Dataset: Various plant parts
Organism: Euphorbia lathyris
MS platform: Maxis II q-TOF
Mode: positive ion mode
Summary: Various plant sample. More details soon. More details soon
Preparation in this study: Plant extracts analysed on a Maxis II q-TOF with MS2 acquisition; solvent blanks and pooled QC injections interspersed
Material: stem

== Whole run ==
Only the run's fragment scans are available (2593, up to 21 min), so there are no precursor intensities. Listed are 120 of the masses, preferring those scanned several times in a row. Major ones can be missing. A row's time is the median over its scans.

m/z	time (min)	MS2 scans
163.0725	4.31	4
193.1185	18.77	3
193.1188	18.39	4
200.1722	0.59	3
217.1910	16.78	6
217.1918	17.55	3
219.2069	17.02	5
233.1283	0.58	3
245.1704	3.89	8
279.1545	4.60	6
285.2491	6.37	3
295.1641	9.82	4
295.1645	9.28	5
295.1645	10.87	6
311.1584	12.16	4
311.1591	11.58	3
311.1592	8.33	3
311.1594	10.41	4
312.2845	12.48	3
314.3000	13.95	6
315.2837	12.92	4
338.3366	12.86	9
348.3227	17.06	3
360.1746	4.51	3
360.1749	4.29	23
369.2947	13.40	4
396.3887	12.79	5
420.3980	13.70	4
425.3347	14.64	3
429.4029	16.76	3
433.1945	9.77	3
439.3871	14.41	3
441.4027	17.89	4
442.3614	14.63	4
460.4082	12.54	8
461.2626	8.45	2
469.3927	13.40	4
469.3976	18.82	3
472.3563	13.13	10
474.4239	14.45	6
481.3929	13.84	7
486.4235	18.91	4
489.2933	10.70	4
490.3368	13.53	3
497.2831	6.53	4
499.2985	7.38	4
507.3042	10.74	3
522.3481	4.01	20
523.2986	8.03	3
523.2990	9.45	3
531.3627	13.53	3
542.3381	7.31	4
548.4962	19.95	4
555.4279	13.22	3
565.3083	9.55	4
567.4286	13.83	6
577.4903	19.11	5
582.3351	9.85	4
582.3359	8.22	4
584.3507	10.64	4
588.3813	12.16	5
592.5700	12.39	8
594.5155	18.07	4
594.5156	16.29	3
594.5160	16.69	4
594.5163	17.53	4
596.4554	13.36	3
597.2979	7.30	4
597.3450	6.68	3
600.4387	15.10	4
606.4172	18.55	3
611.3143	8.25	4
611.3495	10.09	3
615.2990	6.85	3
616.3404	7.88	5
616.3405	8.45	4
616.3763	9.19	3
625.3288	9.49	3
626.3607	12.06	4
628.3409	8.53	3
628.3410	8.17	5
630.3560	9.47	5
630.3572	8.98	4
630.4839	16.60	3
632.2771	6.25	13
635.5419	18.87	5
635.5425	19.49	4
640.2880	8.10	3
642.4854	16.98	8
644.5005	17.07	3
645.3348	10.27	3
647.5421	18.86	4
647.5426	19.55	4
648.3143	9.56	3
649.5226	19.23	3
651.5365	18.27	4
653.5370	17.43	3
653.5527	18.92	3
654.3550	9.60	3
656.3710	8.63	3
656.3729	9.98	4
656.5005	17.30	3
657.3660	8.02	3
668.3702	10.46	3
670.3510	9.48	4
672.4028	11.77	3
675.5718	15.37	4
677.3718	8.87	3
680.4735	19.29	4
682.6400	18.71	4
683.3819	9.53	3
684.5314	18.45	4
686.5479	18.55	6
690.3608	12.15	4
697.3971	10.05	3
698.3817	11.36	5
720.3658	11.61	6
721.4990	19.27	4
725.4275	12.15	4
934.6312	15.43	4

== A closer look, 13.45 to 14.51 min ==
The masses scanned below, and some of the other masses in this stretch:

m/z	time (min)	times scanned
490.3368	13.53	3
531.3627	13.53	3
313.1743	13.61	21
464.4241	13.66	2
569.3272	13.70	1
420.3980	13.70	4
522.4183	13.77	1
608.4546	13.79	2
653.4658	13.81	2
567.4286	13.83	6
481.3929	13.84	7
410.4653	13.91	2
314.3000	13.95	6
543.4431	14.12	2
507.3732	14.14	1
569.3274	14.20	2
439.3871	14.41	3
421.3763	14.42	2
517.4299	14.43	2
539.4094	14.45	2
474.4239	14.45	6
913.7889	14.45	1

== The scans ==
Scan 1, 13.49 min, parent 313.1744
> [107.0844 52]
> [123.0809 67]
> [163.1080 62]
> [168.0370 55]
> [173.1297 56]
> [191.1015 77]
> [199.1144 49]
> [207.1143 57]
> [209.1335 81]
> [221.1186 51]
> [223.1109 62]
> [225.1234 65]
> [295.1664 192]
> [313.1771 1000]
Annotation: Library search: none. Formula: undetermined.

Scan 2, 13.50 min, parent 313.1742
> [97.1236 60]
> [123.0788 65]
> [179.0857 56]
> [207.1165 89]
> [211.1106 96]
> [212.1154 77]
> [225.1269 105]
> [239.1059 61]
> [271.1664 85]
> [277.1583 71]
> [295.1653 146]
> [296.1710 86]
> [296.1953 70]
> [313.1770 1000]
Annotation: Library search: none. Ranked ion formulas (unconfirmed): C13H30O6P+, score 0.12. Neutral losses: H2O to 295.1653.

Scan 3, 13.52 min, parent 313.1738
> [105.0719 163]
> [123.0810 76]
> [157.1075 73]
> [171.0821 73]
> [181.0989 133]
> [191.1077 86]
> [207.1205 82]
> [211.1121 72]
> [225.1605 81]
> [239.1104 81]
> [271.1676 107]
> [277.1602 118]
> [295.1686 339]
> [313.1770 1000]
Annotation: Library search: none. Formula: undetermined.

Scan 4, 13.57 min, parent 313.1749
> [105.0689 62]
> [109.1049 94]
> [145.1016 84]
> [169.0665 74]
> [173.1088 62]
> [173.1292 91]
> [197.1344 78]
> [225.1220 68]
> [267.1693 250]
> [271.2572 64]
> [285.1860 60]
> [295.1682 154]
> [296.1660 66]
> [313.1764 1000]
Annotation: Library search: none. Formula: undetermined. Neutral losses: CH2O2 to 267.1693.

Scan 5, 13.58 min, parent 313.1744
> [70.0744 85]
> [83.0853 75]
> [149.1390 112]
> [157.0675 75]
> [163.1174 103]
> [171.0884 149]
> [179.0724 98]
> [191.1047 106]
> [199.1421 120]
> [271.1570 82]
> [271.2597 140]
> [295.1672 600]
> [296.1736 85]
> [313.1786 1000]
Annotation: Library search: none. Ranked ion formulas (unconfirmed): C15H25N2O5+, score 0.67. If right, neutral C15H24N2O5, [M+H]+. Assuming C15H25N2O5+: fragment formulas: 295.1672 C15H23N2O4+, 199.1421 C10H19N2O2+, 191.1047 C12H15O2+, 83.0853 C6H11+.

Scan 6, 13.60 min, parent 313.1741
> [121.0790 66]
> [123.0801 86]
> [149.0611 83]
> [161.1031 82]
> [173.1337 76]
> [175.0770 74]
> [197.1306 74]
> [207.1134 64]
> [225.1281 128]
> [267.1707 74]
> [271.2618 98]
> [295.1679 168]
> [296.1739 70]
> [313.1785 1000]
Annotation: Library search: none. Formula: undetermined. Neutral losses: CH2O2 to 267.1707.

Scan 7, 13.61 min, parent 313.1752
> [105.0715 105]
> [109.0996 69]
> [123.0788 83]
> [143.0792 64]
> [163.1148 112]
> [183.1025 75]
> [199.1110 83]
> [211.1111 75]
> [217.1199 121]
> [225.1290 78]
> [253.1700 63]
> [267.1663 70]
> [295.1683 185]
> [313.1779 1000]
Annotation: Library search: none. Formula: undetermined.

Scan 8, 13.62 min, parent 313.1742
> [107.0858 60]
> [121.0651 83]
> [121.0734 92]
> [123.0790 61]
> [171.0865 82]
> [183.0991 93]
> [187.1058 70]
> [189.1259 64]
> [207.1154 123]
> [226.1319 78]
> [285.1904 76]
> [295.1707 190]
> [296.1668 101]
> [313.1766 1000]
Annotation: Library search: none. Formula: undetermined. By mass alone: 107.0858 C8H11+.

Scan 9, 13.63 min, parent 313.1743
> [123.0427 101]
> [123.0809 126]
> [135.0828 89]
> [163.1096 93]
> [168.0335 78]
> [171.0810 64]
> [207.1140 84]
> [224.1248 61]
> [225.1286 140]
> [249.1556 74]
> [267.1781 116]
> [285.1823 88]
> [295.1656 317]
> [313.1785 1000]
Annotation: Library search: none. Formula: undetermined. Neutral losses: H2O to 295.1656, CH2O2 + H2O to 249.1556.

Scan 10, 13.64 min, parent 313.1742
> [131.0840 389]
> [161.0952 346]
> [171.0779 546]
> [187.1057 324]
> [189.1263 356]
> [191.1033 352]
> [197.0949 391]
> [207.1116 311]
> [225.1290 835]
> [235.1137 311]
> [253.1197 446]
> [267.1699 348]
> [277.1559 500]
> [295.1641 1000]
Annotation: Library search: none. Formula: undetermined. Neutral losses: H2O to 295.1641, CH2O2 to 267.1699.

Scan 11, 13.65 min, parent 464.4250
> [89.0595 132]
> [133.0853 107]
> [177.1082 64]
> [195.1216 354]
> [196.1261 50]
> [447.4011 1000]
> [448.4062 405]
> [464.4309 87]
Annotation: [M+NH4]+ of C26H54O5; a weak lead is 2-[2-[2-(2-octadecoxyethoxy)ethoxy]ethoxy]ethanol, CCCCCCCCCCCCCCCCCCOCCOCCOCCOCCO or something close to it. (p = 0.51).
Structure candidates for C26H54O5 [M+NH4]+, most likely first: 2-[2-[2-(2-octadecoxyethoxy)ethoxy]ethoxy]ethanol, CCCCCCCCCCCCCCCCCCOCCOCCOCCOCCO, p=0.37; something else, p=0.63
Assigned peaks: 464.4309: precursor; 447.4011: C26H55O5+; 195.1216: C8H19O5+

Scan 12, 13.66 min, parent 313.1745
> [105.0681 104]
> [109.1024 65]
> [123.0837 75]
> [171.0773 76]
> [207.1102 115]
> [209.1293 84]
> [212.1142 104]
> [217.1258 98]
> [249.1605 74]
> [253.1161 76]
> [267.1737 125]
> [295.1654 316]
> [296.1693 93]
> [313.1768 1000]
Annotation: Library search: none. Formula: undetermined. Neutral losses: H2O to 295.1654, CH2O2 + H2O to 249.1605. By mass alone: 109.1024 C8H13+.

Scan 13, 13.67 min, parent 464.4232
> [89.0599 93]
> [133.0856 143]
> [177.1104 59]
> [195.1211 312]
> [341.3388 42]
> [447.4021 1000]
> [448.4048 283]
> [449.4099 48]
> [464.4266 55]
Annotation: Best ion formula, uncertain: C33H54N+. This ion alone may not settle the call. (p = 0.53).
Assigned peaks: 464.4266: precursor; 447.4021: C33H51+

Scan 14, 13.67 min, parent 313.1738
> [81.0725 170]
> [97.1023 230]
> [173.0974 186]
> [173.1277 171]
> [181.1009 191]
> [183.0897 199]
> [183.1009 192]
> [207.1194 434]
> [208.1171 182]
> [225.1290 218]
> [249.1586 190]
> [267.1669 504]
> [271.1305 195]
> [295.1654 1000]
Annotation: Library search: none. Formula: undetermined. Neutral losses: H2O to 295.1654, CH2O2 to 267.1669, CH2O2 + H2O to 249.1586. By mass alone: 97.1023 C7H13+.

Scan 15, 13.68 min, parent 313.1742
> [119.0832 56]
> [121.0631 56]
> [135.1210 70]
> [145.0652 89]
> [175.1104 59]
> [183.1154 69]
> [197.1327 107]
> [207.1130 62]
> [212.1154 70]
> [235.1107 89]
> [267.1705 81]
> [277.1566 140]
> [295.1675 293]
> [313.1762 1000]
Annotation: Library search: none. Ranked ion formulas (unconfirmed): C15H25N2O5+, score 0.66. If right, neutral C15H24N2O5, [M+H]+. Assuming C15H25N2O5+: peaks explained: 295.1675 C15H23N2O4+, 277.1566 C15H21N2O3+, 267.1705 C14H23N2O3+, 207.1130 C11H15N2O2+, 183.1154 C14H15+, 175.1104 C12H15O+, 145.0652 C10H9O+, 121.0631 C8H9O+. Neutral losses: CH2O2 to 267.1705.

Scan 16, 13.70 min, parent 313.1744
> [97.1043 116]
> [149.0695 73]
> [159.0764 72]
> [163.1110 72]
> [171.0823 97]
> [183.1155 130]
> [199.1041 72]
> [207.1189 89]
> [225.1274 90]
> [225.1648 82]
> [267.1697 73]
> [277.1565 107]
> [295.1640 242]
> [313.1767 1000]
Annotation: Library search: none. Formula: undetermined. Neutral losses: H2O to 295.1640, CH2O2 to 267.1697.

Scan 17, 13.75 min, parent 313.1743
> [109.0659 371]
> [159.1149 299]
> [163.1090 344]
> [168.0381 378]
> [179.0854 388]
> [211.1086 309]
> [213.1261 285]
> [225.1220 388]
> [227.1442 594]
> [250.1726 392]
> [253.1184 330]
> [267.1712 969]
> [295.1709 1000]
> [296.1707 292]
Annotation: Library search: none. Formula: undetermined.

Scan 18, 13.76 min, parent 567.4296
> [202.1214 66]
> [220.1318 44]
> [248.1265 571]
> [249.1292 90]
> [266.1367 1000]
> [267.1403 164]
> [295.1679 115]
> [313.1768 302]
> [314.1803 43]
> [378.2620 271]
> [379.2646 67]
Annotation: Best ion formula, uncertain: C32H59N2O6+. A better scan would help confirm this. (p = 0.64).
Assigned peaks: 378.2620: C22H36NO4+; 313.1768: C15H25N2O5+; 266.1367: C14H20NO4+; 248.1265: C14H18NO3+; 220.1318: C13H18NO2+; 202.1214: C13H16NO+

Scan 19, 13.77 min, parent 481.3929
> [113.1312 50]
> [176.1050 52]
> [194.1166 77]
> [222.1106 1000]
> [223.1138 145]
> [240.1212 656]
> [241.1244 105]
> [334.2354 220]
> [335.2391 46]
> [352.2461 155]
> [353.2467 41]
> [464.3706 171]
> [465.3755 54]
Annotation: C28H53N2O4+; most likely C28H49NO4 as [M+NH4]+. No structure assigned. (p = 0.86).
Assigned peaks: 464.3706: C28H50NO4+; 352.2461: C20H34NO4+; 240.1212: C12H18NO4+; 222.1106: C12H16NO3+; 194.1166: C11H16NO2+; 176.1050: C11H14NO+; 113.1312: C8H17+

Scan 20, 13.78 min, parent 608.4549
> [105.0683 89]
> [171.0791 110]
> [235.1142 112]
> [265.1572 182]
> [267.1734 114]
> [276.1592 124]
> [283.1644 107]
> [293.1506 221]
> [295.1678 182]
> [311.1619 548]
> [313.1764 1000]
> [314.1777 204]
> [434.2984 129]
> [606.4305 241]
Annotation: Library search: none. Ranked ion formulas (unconfirmed): C35H62NO7+, score 0.36.

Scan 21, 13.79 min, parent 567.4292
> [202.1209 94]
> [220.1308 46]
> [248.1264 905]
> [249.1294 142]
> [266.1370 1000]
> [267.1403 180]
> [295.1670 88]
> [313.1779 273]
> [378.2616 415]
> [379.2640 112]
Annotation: Best ion formula, uncertain: C32H59N2O6+. A better scan would help confirm this. (p = 0.71).
Assigned peaks: 378.2616: C22H36NO4+; 313.1779: C15H25N2O5+; 266.1370: C14H20NO4+; 248.1264: C14H18NO3+; 220.1308: C13H18NO2+; 202.1209: C13H16NO+

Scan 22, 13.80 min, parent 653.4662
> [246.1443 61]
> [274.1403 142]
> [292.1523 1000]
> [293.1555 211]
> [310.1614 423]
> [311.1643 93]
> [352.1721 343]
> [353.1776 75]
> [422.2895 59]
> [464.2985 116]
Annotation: Best ion formula, uncertain: C36H65N2O8+. A better scan would help confirm this. (p = 0.71).
Assigned peaks: 464.2985: C26H42NO6+; 422.2895: C24H40NO5+; 292.1523: C16H22NO4+

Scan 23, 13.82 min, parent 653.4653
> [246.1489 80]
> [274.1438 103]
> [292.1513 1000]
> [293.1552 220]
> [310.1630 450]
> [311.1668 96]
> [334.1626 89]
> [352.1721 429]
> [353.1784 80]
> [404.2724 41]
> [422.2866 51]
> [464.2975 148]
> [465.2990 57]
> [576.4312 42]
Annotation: C36H65N2O8+; most likely C36H61NO8 as [M+NH4]+. No structure assigned. (p = 0.72).
Assigned peaks: 464.2975: C26H42NO6+; 334.1626: C18H24NO5+; 310.1630: C16H24NO5+; 274.1438: C16H20NO3+; 246.1489: C15H20NO2+

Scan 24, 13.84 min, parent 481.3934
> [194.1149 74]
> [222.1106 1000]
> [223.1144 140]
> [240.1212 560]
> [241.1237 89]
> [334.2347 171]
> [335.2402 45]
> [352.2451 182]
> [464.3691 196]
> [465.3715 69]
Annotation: C28H53N2O4+; most likely C28H49NO4 as [M+NH4]+. No structure assigned. (p = 0.86). Class: Fatty Acyls.
Assigned peaks: 464.3691: C28H50NO4+; 352.2451: C20H34NO4+; 240.1212: C12H18NO4+; 222.1106: C12H16NO3+; 194.1149: C11H16NO2+

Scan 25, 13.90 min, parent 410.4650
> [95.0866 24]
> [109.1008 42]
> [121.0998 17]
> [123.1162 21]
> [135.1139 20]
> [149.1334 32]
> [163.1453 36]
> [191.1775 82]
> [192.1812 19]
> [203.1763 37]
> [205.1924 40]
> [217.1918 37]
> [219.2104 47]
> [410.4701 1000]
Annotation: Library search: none. Formula: undetermined. By mass alone: 149.1334 C11H17+, 95.0866 C7H11+.

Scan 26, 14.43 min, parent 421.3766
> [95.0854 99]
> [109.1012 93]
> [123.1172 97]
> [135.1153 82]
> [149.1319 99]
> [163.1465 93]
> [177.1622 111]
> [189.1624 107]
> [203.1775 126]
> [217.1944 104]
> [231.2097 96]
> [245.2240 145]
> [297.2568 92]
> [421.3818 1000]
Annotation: The ion is C31H49+. (p = 0.93).
Assigned peaks: 421.3818: precursor; 297.2568: C22H33+; 245.2240: C18H29+; 231.2097: C17H27+; 217.1944: C16H25+; 203.1775: C15H23+; 189.1624: C14H21+; 177.1622: C13H21+; 163.1465: C12H19+; 149.1319: C11H17+; 135.1153: C10H15+; 123.1172: C9H15+; 109.1012: C8H13+; 95.0854: C7H11+

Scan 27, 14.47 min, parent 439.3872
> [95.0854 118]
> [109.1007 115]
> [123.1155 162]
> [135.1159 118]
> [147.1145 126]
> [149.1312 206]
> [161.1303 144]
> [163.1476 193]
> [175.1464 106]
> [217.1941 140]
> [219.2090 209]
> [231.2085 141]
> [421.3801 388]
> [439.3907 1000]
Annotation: Level 4: C26H51N2O3+.
Assigned peaks: 439.3907: precursor; 421.3801: C26H49N2O2+; 219.2090: C16H27+; 217.1941: C16H25+; 175.1464: C13H19+; 163.1476: C12H19+; 161.1303: C12H17+; 149.1312: C11H17+; 135.1159: C10H15+; 123.1155: C9H15+; 109.1007: C8H13+; 95.0854: C7H11+

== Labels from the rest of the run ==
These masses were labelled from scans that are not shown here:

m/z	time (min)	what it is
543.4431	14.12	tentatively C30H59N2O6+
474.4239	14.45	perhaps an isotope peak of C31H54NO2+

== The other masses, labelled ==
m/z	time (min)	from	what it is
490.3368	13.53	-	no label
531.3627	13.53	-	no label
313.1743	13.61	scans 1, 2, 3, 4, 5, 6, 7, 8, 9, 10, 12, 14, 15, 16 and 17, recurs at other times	no label (perhaps background, or a peak's tail)
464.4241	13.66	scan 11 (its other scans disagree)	tentatively 2-[2-[2-(2-octadecoxyethoxy)ethoxy]ethoxy]ethanol or an isomer, C26H54O5 [M+NH4]+, usually a lab contaminant
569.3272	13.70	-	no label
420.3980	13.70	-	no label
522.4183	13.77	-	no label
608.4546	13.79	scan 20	no label
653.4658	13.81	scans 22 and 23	probably C36H61NO8 [M+NH4]+
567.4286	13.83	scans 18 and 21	tentatively C32H59N2O6+
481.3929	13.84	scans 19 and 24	probably C28H49NO4 [M+NH4]+
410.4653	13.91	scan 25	no label
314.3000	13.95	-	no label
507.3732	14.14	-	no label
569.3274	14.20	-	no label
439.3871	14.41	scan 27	C26H51N2O3+
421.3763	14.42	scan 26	C31H49+
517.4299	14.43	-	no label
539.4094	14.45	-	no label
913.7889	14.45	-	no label